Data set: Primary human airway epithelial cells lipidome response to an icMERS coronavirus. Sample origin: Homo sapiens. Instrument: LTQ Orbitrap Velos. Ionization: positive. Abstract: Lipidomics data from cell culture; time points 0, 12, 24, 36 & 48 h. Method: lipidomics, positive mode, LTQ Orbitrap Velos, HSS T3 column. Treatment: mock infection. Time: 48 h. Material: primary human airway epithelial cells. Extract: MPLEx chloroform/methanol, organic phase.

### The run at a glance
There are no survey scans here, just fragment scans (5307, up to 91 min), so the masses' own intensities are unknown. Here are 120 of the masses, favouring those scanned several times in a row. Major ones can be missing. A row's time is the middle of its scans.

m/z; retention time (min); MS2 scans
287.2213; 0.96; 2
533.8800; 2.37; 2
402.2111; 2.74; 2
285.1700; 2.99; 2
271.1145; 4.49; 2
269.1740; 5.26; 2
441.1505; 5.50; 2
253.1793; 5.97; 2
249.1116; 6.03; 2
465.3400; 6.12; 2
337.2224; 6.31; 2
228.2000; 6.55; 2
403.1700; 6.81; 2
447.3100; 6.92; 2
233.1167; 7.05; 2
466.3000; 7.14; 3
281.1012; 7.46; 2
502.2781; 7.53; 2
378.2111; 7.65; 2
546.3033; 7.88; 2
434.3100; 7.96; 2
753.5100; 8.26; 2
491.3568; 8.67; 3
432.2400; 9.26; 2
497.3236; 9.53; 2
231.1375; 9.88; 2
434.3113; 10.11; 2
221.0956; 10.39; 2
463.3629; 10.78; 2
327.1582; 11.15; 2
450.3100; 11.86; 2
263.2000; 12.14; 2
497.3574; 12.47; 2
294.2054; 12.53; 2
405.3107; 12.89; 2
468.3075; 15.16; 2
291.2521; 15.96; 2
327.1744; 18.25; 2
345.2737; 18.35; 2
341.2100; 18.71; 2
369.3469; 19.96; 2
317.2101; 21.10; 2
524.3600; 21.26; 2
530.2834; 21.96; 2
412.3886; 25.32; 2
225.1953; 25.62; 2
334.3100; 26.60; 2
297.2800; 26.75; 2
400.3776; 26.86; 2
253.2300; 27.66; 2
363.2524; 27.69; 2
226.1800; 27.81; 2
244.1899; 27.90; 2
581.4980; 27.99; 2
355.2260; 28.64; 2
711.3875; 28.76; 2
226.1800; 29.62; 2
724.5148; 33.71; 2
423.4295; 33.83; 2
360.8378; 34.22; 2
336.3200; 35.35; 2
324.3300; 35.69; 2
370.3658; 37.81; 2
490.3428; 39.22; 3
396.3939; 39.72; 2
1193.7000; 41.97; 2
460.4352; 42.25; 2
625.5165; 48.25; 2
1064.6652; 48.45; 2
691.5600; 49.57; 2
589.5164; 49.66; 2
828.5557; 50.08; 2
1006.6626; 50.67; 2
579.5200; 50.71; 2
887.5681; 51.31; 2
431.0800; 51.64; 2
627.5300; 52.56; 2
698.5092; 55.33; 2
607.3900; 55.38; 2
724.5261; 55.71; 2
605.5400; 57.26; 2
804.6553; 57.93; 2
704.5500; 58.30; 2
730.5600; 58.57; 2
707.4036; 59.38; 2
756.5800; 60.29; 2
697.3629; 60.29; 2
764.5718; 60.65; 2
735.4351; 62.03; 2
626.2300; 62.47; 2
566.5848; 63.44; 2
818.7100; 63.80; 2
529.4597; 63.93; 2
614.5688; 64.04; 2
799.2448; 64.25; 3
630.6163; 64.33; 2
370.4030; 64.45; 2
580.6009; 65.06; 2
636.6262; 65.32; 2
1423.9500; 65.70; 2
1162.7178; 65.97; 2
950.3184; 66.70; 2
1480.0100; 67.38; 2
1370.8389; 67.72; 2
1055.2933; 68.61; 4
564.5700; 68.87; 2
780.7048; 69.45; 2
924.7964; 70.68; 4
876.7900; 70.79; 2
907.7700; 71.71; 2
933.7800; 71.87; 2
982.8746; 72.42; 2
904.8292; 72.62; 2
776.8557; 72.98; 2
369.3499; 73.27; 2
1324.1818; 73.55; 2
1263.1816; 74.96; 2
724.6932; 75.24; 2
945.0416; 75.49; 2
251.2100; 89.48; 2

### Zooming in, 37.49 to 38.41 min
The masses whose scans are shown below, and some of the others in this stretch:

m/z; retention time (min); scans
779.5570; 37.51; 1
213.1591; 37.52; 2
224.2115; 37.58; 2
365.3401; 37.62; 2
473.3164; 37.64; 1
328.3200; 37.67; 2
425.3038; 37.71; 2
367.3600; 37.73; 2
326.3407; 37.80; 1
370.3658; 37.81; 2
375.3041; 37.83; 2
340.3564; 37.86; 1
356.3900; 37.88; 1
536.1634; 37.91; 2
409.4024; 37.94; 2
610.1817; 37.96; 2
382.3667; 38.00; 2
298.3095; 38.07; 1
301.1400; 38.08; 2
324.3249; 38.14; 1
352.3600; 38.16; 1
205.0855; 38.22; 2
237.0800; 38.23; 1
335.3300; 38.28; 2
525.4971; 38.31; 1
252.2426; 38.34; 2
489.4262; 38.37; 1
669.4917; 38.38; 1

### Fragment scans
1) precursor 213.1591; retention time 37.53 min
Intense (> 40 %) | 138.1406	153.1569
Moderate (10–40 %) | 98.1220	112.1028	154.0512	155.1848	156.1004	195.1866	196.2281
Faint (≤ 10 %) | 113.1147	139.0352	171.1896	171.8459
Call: Composition C11H21N2O2+; not identified further. A better scan would help confirm this. Much of the strong signal is not assigned to this ion.

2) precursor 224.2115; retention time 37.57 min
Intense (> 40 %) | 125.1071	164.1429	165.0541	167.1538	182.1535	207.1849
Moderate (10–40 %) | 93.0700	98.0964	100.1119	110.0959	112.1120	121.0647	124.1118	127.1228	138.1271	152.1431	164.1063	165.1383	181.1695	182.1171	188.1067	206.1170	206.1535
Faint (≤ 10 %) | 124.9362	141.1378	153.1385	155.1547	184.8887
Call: Best ion formula, uncertain: C13H26N3+. The call may need more than this one scan. Estimated probability 0.79.
Annotated peaks: 207.1849: C13H23N2+ (loss of NH3); 181.1695: C11H21N2+ (loss of C2H5N); 167.1538: C10H19N2+ (loss of C3H7N); 165.1383: C10H17N2+ (loss of C3H9N); 164.1429: C11H18N+ (loss of C2H8N2); 155.1547: C9H19N2+ (loss of C4H7N); 153.1385: C9H17N2+ (loss of C4H9N); 152.1431: C10H18N+ (loss of C3H8N2); 141.1378: C8H17N2+ (loss of C5H9N); 138.1271: C9H16N+ (loss of C4H10N2); 127.1228: C7H15N2+ (loss of C6H11N); 125.1071: C7H13N2+ (loss of C6H13N); 124.1118: C8H14N+; 112.1120: C7H14N+; 110.0959: C7H12N+; 100.1119: C6H14N+; 98.0964: C6H12N+; 93.0700: C7H9+

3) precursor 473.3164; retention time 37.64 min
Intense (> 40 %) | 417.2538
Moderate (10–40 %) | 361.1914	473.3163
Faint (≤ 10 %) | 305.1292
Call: C29H46O3P+; most likely C29H45O3P as [M+H]+. No structure assigned. Estimated probability 0.70.
Annotated peaks: 473.3163: C29H46O3P+ (precursor); 417.2538: C25H38O3P+ (loss of C4H8); 361.1914: C21H30O3P+

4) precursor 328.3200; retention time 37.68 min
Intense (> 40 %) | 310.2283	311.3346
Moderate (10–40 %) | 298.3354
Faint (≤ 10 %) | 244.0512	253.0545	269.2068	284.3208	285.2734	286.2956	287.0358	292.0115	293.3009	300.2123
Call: Best ion formula, uncertain: C20H42NO2+. Much of the strong signal is not assigned to this ion.

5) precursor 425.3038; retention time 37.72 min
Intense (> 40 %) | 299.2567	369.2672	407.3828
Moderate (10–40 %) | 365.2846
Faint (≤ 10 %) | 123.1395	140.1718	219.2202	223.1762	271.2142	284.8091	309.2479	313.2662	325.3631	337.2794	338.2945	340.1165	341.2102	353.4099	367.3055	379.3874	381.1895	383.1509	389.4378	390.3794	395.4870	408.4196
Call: Composition C28H41O3+; not identified further. A better scan would help confirm this. Much of the strong signal is not assigned to this ion.

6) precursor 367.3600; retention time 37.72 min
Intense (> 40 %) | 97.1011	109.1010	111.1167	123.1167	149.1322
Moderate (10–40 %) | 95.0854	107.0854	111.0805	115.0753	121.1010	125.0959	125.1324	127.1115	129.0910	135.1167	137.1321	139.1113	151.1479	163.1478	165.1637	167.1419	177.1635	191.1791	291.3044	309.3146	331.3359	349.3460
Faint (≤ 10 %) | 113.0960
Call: Low-mass fragments fit 165.1637 C12H21+, 163.1478 C12H19+, 151.1479 C11H19+, 149.1322 C11H17+, 137.1321 C10H17+, 135.1167 C10H15+, 129.0910 C7H13O2+, 127.1115 C8H15O+, 125.1324 C9H17+, 125.0959 C8H13O+, 123.1167 C9H15+, 121.1010 C9H13+, 115.0753 C6H11O2+, 113.0960 C7H13O+, 111.1167 C8H15+, 111.0805 C7H11O+, 109.1010 C8H13+, 107.0854 C8H11+, 97.1011 C7H13+, 95.0854 C7H11+.

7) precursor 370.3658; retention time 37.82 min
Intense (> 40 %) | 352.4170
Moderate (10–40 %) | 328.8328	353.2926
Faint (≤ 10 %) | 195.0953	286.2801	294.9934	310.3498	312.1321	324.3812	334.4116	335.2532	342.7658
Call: Composition C23H48NO2+; not identified further. A better scan would help confirm this. Much of the strong signal is not assigned to this ion.

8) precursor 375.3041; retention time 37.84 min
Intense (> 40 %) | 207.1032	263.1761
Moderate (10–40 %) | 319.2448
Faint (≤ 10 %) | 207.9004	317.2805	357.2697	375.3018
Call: Best ion formula, uncertain: C28H39+. A better scan would help confirm this. Much of the strong signal is not assigned to this ion.

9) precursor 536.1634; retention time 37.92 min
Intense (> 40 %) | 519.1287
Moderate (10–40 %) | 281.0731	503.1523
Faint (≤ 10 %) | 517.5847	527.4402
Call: Reads as siloxane background ion. A better scan would help confirm this. Estimated probability 0.93.

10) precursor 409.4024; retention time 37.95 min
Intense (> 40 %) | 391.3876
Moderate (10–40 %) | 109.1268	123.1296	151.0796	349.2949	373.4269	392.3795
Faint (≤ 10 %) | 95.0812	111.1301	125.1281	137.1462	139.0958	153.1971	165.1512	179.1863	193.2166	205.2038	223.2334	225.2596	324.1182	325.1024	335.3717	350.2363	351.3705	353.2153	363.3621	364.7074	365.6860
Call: Composition C27H53O2+; not identified further. A better scan would help confirm this.

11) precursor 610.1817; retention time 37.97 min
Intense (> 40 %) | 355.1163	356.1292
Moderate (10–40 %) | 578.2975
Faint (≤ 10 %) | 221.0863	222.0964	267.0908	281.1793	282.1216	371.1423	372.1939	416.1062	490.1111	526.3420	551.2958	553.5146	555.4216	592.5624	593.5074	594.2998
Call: Reads as siloxane background ion. A better scan would help confirm this. Estimated probability 0.93.

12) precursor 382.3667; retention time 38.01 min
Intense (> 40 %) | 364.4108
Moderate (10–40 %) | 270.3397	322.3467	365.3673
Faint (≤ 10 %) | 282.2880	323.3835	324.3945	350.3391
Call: Best ion formula, uncertain: C24H48NO2+. Much of the strong signal is not assigned to this ion.

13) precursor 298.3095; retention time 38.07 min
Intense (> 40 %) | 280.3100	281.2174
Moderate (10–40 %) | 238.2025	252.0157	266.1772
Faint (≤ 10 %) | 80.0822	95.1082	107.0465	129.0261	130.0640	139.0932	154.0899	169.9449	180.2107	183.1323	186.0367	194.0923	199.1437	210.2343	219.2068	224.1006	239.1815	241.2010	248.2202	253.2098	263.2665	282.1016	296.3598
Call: Best ion formula, uncertain: C19H40NO+.

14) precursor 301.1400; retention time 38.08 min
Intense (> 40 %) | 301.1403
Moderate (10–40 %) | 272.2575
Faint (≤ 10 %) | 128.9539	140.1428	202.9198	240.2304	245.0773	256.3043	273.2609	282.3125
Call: Best ion formula, uncertain: C16H22NaO4+.

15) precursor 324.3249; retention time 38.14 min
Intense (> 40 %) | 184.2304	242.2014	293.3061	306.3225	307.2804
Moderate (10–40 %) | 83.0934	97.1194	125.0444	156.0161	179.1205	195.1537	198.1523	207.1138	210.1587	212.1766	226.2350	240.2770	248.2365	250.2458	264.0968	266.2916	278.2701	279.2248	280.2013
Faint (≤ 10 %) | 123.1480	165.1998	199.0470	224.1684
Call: Best ion formula, uncertain: C21H42NO+. A better scan would help confirm this. Much of the strong signal is not assigned to this ion.

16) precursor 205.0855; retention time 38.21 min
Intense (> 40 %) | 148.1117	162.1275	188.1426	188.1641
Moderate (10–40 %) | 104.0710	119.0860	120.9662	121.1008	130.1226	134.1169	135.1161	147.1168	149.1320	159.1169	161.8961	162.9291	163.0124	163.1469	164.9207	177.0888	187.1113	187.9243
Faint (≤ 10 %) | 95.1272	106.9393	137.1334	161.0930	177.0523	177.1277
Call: Best ion formula, uncertain: C12H13O3+. The call may need more than this one scan.

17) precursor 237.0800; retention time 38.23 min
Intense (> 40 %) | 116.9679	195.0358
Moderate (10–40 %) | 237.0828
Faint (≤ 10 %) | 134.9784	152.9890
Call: Reads as inorganic or metal-containing ion. Estimated probability 0.93.

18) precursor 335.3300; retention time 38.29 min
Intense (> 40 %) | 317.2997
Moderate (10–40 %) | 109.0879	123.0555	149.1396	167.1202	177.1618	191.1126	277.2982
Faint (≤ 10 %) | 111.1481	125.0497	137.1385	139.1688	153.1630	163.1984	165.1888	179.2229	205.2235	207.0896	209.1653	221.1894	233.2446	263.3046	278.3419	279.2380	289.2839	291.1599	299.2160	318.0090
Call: Composition C23H43O+; not identified further. A better scan would help confirm this. Much of the strong signal is not assigned to this ion.

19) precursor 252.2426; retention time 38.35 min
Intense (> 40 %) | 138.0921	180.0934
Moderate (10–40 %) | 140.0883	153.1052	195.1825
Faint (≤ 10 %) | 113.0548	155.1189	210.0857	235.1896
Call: Composition C15H30N3+; not identified further. A better scan would help confirm this. Much of the strong signal is not assigned to this ion.

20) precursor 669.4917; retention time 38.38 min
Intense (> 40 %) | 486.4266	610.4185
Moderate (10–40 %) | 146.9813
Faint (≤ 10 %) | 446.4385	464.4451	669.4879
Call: Best ion formula, uncertain: C35H71N2NaO6P+. Estimated probability 0.60. Class: Sphingolipids.
Annotated peaks: 669.4879: C35H71N2NaO6P+ (precursor); 610.4185: C32H62NNaO6P+ (loss of C3H9N); 486.4266: C30H57NNaO2+; 146.9813: C2H5NaO4P+

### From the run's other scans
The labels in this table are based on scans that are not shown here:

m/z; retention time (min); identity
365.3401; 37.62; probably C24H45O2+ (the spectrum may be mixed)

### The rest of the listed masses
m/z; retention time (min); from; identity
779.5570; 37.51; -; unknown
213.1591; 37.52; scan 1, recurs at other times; probably C11H21N2O2+ (the spectrum may be mixed) (perhaps background, or a peak's tail)
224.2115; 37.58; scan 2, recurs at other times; tentatively C13H26N3+ (perhaps background, or a peak's tail)
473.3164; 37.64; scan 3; probably C29H45O3P [M+H]+
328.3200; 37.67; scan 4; tentatively C20H42NO2+ (the spectrum may be mixed)
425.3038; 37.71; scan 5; probably C28H41O3+ (the spectrum may be mixed)
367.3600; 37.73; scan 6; unknown
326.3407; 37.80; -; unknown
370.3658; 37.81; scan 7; probably C23H48NO2+ (the spectrum may be mixed)
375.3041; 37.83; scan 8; tentatively C28H39+ (the spectrum may be mixed)
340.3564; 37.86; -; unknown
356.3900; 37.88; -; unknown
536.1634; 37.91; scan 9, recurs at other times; probably a siloxane background ion (perhaps background, or a peak's tail)
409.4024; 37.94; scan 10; probably C27H53O2+
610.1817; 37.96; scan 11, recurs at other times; probably a siloxane background ion (perhaps background, or a peak's tail)
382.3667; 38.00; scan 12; tentatively C24H48NO2+ (the spectrum may be mixed)
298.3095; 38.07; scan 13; tentatively C19H40NO+
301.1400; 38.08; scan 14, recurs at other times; tentatively C16H22NaO4+ (perhaps background, or a peak's tail)
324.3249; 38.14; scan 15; tentatively C21H42NO+ (the spectrum may be mixed)
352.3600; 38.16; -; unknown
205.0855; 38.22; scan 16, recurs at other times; tentatively C12H13O3+ (perhaps background, or a peak's tail)
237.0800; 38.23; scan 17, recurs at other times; probably an inorganic or metal-containing ion (perhaps background, or a peak's tail)
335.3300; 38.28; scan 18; probably C23H43O+ (the spectrum may be mixed)
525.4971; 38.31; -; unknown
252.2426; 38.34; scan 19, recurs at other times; probably C15H30N3+ (the spectrum may be mixed) (perhaps background, or a peak's tail)
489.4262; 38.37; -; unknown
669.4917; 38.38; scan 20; tentatively C35H71N2NaO6P+